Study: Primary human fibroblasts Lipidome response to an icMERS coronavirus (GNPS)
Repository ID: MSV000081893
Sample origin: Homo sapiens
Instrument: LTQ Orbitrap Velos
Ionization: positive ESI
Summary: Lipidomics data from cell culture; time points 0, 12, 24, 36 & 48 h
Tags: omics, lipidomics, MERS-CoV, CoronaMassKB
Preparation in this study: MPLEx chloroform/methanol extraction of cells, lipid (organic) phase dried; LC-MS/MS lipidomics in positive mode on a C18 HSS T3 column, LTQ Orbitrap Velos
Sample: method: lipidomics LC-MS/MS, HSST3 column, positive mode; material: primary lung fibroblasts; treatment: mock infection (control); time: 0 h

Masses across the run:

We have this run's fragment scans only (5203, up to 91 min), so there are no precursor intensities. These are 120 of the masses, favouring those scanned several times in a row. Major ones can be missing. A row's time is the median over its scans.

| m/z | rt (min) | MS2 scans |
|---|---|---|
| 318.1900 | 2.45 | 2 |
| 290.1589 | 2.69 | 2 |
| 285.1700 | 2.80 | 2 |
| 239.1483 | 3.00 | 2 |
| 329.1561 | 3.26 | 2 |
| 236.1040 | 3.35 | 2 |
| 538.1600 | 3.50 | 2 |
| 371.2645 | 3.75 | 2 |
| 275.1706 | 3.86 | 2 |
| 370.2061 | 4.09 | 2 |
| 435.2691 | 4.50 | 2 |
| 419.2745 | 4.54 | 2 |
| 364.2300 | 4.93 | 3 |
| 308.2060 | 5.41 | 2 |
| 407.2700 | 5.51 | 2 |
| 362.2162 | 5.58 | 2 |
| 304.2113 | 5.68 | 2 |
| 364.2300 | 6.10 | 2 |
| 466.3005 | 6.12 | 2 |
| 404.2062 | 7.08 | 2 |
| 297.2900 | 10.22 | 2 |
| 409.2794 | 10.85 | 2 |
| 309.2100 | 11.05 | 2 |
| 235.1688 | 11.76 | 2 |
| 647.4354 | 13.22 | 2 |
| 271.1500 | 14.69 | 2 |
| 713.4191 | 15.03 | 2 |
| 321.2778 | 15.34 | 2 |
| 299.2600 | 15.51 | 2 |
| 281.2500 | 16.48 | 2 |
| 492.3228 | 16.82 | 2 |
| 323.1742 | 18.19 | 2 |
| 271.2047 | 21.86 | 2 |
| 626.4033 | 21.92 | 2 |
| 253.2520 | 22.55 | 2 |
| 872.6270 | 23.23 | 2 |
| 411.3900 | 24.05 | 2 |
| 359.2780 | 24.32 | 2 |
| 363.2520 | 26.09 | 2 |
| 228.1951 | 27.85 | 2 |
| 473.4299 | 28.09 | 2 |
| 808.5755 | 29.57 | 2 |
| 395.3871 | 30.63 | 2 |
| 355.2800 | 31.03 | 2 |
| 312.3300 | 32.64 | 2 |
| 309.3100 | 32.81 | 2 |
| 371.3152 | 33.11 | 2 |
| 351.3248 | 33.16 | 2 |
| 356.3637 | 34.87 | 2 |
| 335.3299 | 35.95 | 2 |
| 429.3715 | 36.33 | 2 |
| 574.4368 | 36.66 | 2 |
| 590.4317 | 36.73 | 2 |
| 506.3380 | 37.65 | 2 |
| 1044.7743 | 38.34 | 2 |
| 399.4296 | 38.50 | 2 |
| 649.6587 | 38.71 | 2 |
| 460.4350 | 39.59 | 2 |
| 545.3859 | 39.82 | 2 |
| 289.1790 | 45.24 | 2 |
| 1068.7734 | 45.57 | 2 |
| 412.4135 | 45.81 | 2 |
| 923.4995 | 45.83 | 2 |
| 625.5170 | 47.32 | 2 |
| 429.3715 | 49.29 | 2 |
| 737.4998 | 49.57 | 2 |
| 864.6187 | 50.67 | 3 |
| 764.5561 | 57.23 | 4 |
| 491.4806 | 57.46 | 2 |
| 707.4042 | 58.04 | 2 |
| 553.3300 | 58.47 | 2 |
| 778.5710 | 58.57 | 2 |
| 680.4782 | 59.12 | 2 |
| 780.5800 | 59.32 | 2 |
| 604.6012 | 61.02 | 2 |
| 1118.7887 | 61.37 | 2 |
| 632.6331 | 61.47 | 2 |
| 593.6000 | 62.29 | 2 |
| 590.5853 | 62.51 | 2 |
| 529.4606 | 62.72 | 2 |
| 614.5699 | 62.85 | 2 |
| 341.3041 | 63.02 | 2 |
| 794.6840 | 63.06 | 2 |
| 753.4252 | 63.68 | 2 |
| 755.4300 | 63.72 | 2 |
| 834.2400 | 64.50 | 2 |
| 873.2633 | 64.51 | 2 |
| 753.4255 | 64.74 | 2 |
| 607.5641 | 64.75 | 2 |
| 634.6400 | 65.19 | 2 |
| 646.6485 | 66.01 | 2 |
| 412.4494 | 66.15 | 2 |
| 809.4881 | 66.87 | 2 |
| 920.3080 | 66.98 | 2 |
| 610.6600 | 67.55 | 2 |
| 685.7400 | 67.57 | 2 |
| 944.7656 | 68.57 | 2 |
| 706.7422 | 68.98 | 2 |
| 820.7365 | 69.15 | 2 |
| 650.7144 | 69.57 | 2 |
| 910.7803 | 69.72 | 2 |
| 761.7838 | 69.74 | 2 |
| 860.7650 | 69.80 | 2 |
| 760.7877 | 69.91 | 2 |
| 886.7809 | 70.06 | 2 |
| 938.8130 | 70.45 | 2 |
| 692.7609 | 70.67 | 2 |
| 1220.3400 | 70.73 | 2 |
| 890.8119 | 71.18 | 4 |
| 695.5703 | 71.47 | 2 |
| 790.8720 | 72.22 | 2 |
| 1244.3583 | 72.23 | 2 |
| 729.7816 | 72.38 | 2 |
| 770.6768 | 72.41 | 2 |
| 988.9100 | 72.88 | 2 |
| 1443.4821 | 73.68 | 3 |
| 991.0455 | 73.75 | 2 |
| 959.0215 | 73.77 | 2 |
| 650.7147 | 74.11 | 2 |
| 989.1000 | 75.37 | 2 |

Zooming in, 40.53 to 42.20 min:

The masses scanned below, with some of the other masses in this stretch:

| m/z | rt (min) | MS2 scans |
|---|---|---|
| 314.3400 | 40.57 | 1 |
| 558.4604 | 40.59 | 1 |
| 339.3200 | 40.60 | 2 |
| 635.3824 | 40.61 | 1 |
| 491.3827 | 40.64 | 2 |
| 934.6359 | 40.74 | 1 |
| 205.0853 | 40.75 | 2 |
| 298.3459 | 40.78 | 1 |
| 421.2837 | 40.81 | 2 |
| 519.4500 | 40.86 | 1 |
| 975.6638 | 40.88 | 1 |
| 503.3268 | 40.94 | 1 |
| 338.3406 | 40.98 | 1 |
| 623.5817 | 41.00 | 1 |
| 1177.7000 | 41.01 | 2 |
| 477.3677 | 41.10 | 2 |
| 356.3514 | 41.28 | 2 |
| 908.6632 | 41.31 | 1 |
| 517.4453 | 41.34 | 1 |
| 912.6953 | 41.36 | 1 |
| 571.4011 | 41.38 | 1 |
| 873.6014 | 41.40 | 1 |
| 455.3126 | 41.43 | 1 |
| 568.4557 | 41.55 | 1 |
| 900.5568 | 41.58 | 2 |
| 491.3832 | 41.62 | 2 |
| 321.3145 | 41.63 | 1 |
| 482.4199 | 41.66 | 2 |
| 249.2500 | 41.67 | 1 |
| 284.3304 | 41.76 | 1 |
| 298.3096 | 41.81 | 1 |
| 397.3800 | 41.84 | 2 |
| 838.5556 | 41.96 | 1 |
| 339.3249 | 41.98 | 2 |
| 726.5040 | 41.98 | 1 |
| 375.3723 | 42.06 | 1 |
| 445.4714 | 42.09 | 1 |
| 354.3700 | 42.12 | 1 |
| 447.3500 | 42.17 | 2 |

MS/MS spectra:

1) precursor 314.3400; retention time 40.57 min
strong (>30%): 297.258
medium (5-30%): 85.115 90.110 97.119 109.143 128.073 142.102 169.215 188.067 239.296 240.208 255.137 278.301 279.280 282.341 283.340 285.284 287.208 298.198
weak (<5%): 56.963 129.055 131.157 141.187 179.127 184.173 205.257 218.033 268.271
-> Ion formula probably C20H44NO+. This scan alone may not settle the call. Some main peaks are unassigned, so the spectrum may be mixed.

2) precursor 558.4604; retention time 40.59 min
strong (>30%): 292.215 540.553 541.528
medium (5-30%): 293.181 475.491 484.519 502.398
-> Composition C34H60N3O3+; not identified further. This scan alone may not settle the call.

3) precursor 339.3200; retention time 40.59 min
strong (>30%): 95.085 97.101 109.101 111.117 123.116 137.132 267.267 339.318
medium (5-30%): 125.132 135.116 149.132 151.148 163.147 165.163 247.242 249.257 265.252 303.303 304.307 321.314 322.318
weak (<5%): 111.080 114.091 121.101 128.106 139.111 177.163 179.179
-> By mass alone: 137.132 C10H17+, 135.116 C10H15+, 125.132 C9H17+, 123.116 C9H15+, 111.117 C8H15+, 109.101 C8H13+, 97.101 C7H13+, 95.085 C7H11+. No confident formula. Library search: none.

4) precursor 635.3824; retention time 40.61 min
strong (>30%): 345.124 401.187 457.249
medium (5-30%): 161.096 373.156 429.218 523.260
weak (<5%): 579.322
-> Formula candidates: C39H56O5P+ 0.26. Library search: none.

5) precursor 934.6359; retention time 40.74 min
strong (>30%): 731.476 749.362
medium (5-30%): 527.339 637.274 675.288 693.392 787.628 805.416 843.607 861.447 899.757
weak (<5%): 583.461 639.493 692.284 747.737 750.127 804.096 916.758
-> Ion formula probably C56H88NO10+. This scan alone may not settle the call. Some main peaks are unassigned, so the spectrum may be mixed.

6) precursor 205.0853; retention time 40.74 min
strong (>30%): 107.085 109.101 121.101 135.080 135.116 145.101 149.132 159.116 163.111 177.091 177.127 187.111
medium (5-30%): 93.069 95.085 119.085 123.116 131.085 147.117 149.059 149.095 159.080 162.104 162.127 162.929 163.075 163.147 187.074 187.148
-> Composition C12H13O3+; not identified further. This scan alone may not settle the call.

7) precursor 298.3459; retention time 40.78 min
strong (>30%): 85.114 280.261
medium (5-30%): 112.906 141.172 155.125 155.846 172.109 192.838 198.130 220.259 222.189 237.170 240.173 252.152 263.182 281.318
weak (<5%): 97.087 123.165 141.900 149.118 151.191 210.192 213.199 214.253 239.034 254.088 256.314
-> Composition C20H44N+; not identified further. Some main peaks are unassigned, so the spectrum may be mixed.

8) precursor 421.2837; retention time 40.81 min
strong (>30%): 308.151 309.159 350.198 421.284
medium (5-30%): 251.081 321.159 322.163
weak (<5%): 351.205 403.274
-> C27H37N2O2+; most likely C27H36N2O2 as [M+H]+. No structure assigned. (p = 0.97).
Candidates for C27H36N2O2 [M+H]+, with the chance of each: 0.10 1-(2-ethylhexylamino)-4-(pentylamino)anthracene-9,10-dione, CCCCCNc1ccc(NCC(CC)CCCC)c2c1C(=O)c1ccccc1C2=O; 0.09 CCCCCCCCNc1ccc(NCCCCC)c2c1C(=O)c1ccccc1C2=O (in silico); 0.09 CCCCC(CC)CNc1ccc(NCCC(C)C)c2c1C(=O)c1ccccc1C2=O; 0.72 other
Peak formulas, by exact mass: 421.284: C27H37N2O2+ precursor; 403.274: C27H35N2O+ (H2O lost); 351.205: C22H27N2O2+ (C5H10 lost); 350.198: C22H26N2O2+•; 321.159: C20H21N2O2+; 309.159: C19H21N2O2+; 308.151: C19H20N2O2+•; 251.081: C15H11N2O2+

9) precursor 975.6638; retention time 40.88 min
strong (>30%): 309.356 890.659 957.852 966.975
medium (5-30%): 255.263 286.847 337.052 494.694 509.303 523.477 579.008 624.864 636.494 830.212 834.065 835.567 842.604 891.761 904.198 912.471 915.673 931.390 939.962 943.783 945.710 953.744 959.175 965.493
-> Ion formula probably C58H91N2O10+. This ion alone may not settle the call. Some main peaks are unassigned, so the spectrum may be mixed.

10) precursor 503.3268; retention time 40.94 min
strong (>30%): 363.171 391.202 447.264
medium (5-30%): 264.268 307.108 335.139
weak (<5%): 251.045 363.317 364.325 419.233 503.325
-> [M+H]+ of C30H47O4P; a weak lead is bis(2,4-ditert-butylphenyl) ethyl phosphate, CCOP(=O)(Oc1ccc(C(C)(C)C)cc1C(C)(C)C)Oc1ccc(C(C)(C)C)cc1C(C)(C)C or something close to it. (p = 0.51). Likely class: Organic phosphoric acids and derivatives.
Candidates for C30H47O4P [M+H]+, with the chance of each: 0.47 bis(2,4-ditert-butylphenyl) ethyl phosphate, CCOP(=O)(Oc1ccc(C(C)(C)C)cc1C(C)(C)C)Oc1ccc(C(C)(C)C)cc1C(C)(C)C; 0.53 other
Peak formulas, by exact mass: 503.325: C30H48O4P+ precursor; 447.264: C26H40O4P+ (C4H8 lost); 419.233: C24H36O4P+ (C6H12 lost); 391.202: C22H32O4P+; 363.171: C20H28O4P+; 335.139: C18H24O4P+; 307.108: C16H20O4P+

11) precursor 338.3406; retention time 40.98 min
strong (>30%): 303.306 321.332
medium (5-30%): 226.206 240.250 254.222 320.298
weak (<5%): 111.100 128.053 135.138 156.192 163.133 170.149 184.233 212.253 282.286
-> Composition C22H44NO+; not identified further. This scan alone may not settle the call. Some main peaks are unassigned, so the spectrum may be mixed.

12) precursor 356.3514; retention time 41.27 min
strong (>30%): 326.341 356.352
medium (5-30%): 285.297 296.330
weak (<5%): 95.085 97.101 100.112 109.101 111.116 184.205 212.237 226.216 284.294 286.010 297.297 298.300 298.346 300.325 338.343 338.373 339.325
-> C22H46NO2+; most likely C22H45NO2 as [M+H]+. No structure assigned. (p = 0.97).
Peak formulas, by exact mass: 356.352: C22H46NO2+ precursor; 339.325: C22H43O2+ (NH3 lost); 326.341: C21H44NO+ (CH2O lost); 298.346: C20H44N+ (C2H2O2 lost); 296.330: C20H42N+ (C2H4O2 lost); 184.205: C12H26N+; 100.112: C6H14N+; 97.101: C7H13+

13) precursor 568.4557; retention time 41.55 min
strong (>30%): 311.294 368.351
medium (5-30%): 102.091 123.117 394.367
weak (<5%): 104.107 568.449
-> Composition C33H62NO6+; not identified further. (p = 0.99). Likely class: Fatty Acyls.
Peak formulas, by exact mass: 568.449: C33H62NO6+ precursor; 394.367: C25H48NO2+; 368.351: C23H46NO2+; 311.294: C20H39O2+; 123.117: C9H15+; 102.091: C5H12NO+

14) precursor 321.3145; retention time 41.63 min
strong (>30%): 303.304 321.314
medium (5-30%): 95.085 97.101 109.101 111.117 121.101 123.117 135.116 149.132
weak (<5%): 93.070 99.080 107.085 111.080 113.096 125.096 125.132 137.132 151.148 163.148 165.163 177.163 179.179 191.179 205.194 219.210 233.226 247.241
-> Composition C22H41O+; not identified further. (p = 1.00). Likely class: Fatty Acyls.
Peak formulas, by exact mass: 321.314: C22H41O+ precursor; 303.304: C22H39+ (H2O lost); 247.241: C18H31+ (C4H10O lost); 233.226: C17H29+ (C5H12O lost); 219.210: C16H27+; 205.194: C15H25+; 191.179: C14H23+; 179.179: C13H23+; 177.163: C13H21+; 165.163: C12H21+; 163.148: C12H19+; 151.148: C11H19+; 149.132: C11H17+; 137.132: C10H17+; 135.116: C10H15+; 125.132: C9H17+; 125.096: C8H13O+; 123.117: C9H15+; 121.101: C9H13+; 113.096: C7H13O+; 111.117: C8H15+; 111.080: C7H11O+; 109.101: C8H13+; 107.085: C8H11+; 99.080: C6H11O+; 97.101: C7H13+; 95.085: C7H11+; 93.070: C7H9+

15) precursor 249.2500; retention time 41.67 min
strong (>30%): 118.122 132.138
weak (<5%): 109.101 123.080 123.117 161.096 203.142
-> No confident formula. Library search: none.

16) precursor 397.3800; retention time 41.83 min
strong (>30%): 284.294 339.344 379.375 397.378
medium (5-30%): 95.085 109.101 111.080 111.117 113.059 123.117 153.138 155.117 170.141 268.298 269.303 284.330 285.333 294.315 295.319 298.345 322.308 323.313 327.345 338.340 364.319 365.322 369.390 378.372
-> By mass alone: 153.138 C9H17N2+, 123.117 C9H15+, 111.117 C8H15+, 109.101 C8H13+, 95.085 C7H11+. No confident formula. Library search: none.

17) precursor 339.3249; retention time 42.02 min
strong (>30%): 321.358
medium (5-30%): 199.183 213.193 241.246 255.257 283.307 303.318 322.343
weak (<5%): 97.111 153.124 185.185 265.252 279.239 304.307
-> Ion formula probably C22H43O2+. Some main peaks are unassigned, so the spectrum may be mixed.

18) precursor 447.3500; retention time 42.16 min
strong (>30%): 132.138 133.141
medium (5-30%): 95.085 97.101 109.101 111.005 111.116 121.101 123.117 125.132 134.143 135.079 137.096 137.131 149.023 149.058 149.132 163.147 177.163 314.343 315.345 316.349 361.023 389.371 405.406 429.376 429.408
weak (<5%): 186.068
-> By mass alone: 163.147 C12H19+, 149.132 C11H17+, 137.131 C10H17+, 137.096 C9H13O+, 132.138 C7H18NO+, 125.132 C9H17+, 123.117 C9H15+, 121.101 C9H13+, 111.116 C8H15+, 109.101 C8H13+, 97.101 C7H13+, 95.085 C7H11+. No confident formula. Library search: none.

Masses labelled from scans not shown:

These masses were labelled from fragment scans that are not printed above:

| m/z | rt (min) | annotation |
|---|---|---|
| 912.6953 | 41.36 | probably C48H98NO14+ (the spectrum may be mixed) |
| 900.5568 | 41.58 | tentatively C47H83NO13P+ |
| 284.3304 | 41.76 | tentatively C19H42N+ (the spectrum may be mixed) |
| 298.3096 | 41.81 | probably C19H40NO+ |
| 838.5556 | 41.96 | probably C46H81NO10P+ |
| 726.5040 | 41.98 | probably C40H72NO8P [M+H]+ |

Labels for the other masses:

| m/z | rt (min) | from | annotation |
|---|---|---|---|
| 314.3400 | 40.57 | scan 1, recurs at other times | tentatively C20H44NO+ (the spectrum may be mixed) (perhaps background, or a peak's tail) |
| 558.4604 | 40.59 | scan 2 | probably C34H60N3O3+ |
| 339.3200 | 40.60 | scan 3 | unassigned |
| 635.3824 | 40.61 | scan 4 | unassigned |
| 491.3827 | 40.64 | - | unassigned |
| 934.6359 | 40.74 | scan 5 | tentatively C56H88NO10+ (the spectrum may be mixed) |
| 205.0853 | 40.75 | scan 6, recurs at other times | probably C12H13O3+ (perhaps background, or a peak's tail) |
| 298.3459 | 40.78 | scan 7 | probably C20H44N+ (the spectrum may be mixed) |
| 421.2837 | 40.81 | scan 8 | probably C27H36N2O2 [M+H]+ |
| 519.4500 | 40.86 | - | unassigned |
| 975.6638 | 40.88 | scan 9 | tentatively C58H91N2O10+ (the spectrum may be mixed) |
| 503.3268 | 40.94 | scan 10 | tentatively bis(2,4-ditert-butylphenyl) ethyl phosphate or an isomer, C30H47O4P [M+H]+, usually a lab contaminant |
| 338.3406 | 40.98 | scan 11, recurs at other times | probably C22H44NO+ (the spectrum may be mixed) (perhaps background, or a peak's tail) |
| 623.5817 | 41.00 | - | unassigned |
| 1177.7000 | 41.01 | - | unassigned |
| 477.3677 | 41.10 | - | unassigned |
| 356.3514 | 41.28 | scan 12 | probably C22H45NO2 [M+H]+ |
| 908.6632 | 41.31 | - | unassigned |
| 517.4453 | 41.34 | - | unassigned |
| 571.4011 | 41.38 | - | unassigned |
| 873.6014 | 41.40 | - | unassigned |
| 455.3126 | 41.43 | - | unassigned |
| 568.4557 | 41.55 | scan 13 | C33H62NO6+ |
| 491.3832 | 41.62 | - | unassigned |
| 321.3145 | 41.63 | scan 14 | C22H41O+ |
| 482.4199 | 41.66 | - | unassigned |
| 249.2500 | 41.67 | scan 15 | unassigned |
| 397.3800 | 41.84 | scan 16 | unassigned |
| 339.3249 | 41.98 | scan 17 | tentatively C22H43O2+ (the spectrum may be mixed) |
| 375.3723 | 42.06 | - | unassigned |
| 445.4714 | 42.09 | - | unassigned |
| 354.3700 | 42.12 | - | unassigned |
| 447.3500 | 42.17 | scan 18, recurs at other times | unassigned (perhaps background, or a peak's tail) |